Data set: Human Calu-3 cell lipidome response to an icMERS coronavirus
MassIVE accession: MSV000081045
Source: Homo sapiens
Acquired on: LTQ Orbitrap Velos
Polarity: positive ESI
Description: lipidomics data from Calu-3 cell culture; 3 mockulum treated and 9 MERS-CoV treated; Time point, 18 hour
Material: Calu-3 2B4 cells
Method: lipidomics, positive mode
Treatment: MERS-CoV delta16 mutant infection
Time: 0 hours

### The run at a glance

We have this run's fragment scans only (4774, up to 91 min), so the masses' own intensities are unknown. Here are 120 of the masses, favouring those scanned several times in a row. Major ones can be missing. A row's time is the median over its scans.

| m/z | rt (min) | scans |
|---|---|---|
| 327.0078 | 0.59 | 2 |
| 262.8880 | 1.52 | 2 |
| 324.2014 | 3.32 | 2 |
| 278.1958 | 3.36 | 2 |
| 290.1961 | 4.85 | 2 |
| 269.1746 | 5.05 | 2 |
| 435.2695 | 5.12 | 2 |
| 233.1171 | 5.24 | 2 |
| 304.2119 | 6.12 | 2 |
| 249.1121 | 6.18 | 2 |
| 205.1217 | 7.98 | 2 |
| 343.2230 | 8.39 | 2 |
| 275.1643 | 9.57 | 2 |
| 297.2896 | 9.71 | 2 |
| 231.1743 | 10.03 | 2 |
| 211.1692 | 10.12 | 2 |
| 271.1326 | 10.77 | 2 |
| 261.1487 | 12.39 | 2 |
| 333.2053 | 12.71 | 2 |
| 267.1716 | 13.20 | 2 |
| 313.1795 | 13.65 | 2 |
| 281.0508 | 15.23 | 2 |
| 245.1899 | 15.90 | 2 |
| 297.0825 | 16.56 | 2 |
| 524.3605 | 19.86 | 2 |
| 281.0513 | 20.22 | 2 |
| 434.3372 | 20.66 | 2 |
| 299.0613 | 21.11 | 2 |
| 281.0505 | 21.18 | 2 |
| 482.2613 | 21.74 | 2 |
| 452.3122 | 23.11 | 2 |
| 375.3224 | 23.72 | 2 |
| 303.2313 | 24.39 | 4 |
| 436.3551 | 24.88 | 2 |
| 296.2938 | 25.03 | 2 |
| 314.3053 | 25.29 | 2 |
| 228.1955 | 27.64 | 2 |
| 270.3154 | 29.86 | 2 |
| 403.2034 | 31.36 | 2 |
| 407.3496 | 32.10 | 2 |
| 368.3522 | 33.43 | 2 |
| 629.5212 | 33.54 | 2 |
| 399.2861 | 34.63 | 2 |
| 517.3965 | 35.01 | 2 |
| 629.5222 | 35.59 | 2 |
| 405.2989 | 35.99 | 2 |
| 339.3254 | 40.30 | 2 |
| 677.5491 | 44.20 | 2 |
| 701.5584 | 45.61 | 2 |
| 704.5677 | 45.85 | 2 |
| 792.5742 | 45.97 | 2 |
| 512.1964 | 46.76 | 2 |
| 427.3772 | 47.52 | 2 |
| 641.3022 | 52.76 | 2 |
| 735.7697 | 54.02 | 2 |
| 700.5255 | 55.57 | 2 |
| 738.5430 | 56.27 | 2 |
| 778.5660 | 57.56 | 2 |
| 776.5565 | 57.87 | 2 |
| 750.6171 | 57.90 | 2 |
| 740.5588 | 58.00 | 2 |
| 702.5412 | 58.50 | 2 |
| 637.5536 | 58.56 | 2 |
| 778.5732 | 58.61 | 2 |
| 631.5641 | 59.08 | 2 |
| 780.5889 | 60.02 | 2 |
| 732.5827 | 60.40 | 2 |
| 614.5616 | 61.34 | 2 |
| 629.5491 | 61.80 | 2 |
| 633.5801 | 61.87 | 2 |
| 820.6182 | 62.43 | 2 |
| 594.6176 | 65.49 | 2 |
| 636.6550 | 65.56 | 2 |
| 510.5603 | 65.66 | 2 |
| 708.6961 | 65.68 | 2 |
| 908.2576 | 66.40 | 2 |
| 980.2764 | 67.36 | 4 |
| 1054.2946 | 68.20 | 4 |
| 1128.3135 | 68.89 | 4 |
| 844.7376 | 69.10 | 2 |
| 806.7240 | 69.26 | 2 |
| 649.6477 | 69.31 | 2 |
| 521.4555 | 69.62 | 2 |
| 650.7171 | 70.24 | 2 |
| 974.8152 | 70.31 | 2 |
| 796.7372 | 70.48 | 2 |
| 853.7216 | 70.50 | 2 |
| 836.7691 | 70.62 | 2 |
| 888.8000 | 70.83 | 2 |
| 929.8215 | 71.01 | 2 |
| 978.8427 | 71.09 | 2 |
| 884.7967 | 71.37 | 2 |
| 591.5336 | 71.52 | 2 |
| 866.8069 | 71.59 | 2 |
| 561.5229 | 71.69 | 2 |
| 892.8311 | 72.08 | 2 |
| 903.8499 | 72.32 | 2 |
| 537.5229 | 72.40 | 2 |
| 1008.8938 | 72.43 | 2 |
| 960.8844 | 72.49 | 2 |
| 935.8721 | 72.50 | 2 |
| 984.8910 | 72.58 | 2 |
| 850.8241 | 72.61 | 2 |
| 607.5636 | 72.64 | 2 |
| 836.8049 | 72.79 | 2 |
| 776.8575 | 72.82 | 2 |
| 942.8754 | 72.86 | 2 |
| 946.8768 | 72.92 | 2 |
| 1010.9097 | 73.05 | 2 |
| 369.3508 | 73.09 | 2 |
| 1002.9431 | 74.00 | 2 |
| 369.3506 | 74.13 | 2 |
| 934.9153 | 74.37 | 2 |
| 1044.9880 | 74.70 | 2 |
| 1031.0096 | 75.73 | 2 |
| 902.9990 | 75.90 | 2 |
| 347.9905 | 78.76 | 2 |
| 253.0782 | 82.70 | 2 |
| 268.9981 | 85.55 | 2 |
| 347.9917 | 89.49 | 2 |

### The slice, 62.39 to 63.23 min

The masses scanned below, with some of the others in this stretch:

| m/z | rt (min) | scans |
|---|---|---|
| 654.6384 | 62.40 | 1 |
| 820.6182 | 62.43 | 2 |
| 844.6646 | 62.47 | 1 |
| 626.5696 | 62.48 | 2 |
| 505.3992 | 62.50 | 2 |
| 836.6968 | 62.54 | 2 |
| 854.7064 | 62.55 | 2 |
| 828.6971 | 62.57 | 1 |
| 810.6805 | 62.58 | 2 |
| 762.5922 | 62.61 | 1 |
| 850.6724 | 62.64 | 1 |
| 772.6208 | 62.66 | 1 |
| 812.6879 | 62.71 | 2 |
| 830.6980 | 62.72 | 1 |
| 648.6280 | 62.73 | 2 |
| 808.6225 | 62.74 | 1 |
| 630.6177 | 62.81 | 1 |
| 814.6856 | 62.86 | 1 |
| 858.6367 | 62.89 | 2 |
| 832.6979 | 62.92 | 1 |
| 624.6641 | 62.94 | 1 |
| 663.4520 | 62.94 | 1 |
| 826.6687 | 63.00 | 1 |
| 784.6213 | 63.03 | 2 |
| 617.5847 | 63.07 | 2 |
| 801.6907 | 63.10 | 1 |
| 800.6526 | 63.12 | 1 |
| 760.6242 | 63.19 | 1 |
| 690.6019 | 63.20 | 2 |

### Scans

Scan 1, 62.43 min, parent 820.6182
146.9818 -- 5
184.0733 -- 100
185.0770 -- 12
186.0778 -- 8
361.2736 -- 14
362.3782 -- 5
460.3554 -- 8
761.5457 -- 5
Probably PC O-40:6, C48H86NO7P, as [M+H]+.
Fragment ions: 184.0733 C5H15NO4P+; 361.2736 C23H37O3+; 362.3782 C25H48N+; 460.3554 C25H51NO4P+; 761.5457 C45H78O7P+ (loss of C3H9N)

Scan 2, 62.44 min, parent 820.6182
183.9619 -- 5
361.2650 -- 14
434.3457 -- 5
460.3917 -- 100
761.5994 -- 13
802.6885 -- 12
Probably PC O-40:6, C48H86NO7P, as [M+H]+. This scan alone may not settle the call.
Fragment ions: 460.3917 C26H55NO3P+

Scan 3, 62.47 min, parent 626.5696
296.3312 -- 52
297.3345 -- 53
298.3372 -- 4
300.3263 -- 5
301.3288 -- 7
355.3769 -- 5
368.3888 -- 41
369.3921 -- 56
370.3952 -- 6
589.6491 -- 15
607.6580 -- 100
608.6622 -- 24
Best ion formula, uncertain: C38H76NO5+. This scan alone may not settle the call.

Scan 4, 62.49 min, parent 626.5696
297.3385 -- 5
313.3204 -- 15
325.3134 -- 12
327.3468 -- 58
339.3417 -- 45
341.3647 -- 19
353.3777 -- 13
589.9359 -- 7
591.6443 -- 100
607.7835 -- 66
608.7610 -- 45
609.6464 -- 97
Best ion formula, uncertain: C38H76NO5+. This scan alone may not settle the call.

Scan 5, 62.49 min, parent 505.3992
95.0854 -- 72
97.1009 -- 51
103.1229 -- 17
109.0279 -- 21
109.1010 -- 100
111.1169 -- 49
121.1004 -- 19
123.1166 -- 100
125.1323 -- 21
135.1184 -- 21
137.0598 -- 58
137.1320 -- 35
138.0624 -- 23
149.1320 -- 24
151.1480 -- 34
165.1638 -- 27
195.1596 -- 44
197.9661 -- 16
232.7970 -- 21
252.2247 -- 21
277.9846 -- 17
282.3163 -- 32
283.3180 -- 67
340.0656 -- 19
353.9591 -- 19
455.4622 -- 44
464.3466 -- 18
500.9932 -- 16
Best ion formula, uncertain: C30H53N2O4+. This scan alone may not settle the call.
Fragment ions: 95.0854 C7H11+; 97.1009 C7H13+; 103.1229 C5H15N2+; 109.0279 C6H5O2+; 109.1010 C8H13+; 111.1169 C8H15+; 121.1004 C9H13+; 123.1166 C9H15+; 125.1323 C9H17+; 137.0598 C8H9O2+; 137.1320 C10H17+; 149.1320 C11H17+; 151.1480 C11H19+; 165.1638 C12H21+; 282.3163 C19H40N+

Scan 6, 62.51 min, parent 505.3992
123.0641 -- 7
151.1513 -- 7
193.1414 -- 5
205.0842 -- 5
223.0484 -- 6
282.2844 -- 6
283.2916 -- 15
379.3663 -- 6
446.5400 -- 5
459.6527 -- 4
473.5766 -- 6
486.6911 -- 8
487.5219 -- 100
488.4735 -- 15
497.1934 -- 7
Best ion formula, uncertain: C30H53N2O4+. This scan alone may not settle the call.

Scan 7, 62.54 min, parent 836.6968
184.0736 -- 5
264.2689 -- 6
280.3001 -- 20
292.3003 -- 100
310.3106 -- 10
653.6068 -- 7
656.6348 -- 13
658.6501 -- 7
Tentatively the lipid HexCer 44:3;O2 (C50H93NO8, [M+H]+).
Fragment ions: 264.2689 C18H34N+; 280.3001 C19H38N+; 292.3003 C20H38N+; 310.3106 C20H40NO+; 653.6068 C41H81O5+; 656.6348 C44H82NO2+; 658.6501 C44H84NO2+

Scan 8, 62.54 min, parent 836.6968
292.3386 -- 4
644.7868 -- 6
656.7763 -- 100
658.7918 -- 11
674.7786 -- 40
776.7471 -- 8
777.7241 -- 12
Ion formula C50H94NO8+; adduct and structure open. This scan alone may not settle the call. Much of the strong signal is not assigned to this ion.

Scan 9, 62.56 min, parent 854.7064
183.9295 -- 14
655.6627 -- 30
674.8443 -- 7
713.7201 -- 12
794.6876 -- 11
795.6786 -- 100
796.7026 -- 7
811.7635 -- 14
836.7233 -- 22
Best ion formula, uncertain: C50H96NO9+. Another ion of the same compound would help confirm this.

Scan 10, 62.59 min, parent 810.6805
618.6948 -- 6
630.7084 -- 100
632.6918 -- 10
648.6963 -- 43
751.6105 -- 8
Best ion formula, uncertain: C48H92NO8+. This scan alone may not settle the call.

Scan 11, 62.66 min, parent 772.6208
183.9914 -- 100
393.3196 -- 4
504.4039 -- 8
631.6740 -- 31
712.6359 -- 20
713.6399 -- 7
Tentatively the lipid PC 36:0 (C44H88NO8P, [M+H-H2O]+).
Fragment ions: 183.9914 C7H5O4P+•

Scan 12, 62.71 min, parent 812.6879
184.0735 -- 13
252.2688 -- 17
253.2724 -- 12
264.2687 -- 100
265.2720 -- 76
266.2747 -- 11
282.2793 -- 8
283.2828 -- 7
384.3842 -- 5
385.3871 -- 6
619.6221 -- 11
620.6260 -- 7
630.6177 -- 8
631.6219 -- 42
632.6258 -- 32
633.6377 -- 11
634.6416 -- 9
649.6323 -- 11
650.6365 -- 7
Best ion formula, uncertain: C48H92NO8+. The selected precursor is its M+2 isotope peak.

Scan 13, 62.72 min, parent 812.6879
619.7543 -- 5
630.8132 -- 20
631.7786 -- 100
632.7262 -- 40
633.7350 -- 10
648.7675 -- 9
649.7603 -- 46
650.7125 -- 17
Best ion formula, uncertain: C48H92NO8+. The selected precursor is its M+2 isotope peak.

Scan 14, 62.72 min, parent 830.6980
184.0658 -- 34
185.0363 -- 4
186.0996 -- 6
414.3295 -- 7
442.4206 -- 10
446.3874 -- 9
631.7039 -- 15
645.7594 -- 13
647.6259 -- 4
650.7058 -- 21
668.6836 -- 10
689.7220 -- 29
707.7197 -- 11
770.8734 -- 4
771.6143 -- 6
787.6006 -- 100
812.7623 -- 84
Best ion formula, uncertain: C48H97NO7P+. This scan alone may not settle the call. Much of the strong signal is not assigned to this ion.

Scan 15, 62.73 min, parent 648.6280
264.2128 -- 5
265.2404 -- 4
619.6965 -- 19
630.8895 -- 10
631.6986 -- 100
Ion formula C42H82NO3+; adduct and structure open. This scan alone may not settle the call. Much of the strong signal is not assigned to this ion.

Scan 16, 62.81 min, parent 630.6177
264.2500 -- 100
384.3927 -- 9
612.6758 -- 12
Ion formula C42H80NO2+; adduct and structure open. This scan alone may not settle the call. Much of the strong signal is not assigned to this ion.

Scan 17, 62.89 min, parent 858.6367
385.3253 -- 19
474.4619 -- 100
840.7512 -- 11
Ion formula C51H89NO7P+; adduct and structure open. This scan alone may not settle the call.

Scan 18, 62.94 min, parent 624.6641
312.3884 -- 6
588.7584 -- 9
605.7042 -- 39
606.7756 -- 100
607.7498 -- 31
Reads as inorganic or metal-containing ion.

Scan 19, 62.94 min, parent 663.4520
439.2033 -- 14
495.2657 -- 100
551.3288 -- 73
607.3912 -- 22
Likely Tris(2,4-di-tert-butylphenyl)phosphate, CC(C)(C)c1ccc(OP(=O)(Oc2ccc(C(C)(C)C)cc2C(C)(C)C)Oc2ccc(C(C)(C)C)cc2C(C)(C)C)c(C(C)(C)C)c1 or a close isomer (C42H63O4P, [M+H]+). Likely class: Organic phosphoric acids and derivatives.
Possible structures for C42H63O4P [M+H]+ (probability): Tris(2,4-di-tert-butylphenyl)phosphate, CC(C)(C)c1ccc(OP(=O)(Oc2ccc(C(C)(C)C)cc2C(C)(C)C)Oc2ccc(C(C)(C)C)cc2C(C)(C)C)c(C(C)(C)C)c1: 40%; tris(3,5-ditert-butylphenyl) phosphate, CC(C)(C)c1cc(OP(=O)(Oc2cc(C(C)(C)C)cc(C(C)(C)C)c2)Oc2cc(C(C)(C)C)cc(C(C)(C)C)c2)cc(C(C)(C)C)c1: 4%; something else: 56%
Fragment ions: 439.2033 C26H32O4P+; 495.2657 C30H40O4P+; 551.3288 C34H48O4P+; 607.3912 C38H56O4P+ (loss of C4H8)

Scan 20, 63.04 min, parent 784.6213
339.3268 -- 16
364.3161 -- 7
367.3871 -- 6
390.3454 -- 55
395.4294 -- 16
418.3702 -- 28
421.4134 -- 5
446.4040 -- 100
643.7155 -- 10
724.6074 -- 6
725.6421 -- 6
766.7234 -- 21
Ion formula C45H87NO7P+; adduct and structure open. Likely class: Glycerophospholipids. This scan alone may not settle the call.
Fragment ions: 339.3268 C22H43O2+

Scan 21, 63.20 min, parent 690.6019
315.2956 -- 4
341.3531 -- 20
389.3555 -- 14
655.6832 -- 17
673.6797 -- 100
Reads as inorganic or metal-containing ion.

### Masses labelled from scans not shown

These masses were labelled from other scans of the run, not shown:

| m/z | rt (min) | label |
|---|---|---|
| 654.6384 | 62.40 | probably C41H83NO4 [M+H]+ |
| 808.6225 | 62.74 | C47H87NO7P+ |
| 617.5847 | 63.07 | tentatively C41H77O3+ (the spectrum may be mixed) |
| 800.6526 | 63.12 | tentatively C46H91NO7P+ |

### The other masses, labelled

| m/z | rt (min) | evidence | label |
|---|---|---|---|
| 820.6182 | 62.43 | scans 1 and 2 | likely PC O-40:6, C48H86NO7P [M+H]+ |
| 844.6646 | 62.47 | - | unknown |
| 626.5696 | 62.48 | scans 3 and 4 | tentatively C38H76NO5+ |
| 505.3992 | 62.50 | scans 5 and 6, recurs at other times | tentatively C30H53N2O4+ (perhaps background, or a peak's tail) |
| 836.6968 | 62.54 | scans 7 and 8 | tentatively HexCer 44:3;O2, C50H93NO8 [M+H]+ |
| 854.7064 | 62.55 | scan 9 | tentatively C50H96NO9+ |
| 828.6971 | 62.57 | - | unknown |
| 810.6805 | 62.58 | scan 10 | tentatively C48H92NO8+ |
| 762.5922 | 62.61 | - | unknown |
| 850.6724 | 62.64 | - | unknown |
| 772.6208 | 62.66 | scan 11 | tentatively PC 36:0, C44H88NO8P [M+H-H2O]+ |
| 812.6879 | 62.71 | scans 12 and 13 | perhaps an isotope peak of C48H92NO8+ |
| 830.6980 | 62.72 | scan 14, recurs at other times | tentatively C48H97NO7P+ (the spectrum may be mixed) (perhaps background, or a peak's tail) |
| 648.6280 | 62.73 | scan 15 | probably C42H82NO3+ (the spectrum may be mixed) |
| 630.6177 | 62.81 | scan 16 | probably C42H80NO2+ (the spectrum may be mixed) |
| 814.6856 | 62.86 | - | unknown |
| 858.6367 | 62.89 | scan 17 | probably C51H89NO7P+ |
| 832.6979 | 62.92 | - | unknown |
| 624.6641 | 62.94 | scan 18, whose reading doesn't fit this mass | unknown |
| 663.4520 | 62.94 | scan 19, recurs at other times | likely Tris(2,4-di-tert-butylphenyl)phosphate or an isomer, C42H63O4P [M+H]+, usually a lab contaminant (perhaps background, or a peak's tail) |
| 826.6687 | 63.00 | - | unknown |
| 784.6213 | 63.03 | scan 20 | probably C45H87NO7P+ |
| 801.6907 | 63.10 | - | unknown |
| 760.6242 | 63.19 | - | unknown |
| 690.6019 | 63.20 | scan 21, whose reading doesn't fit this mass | unknown |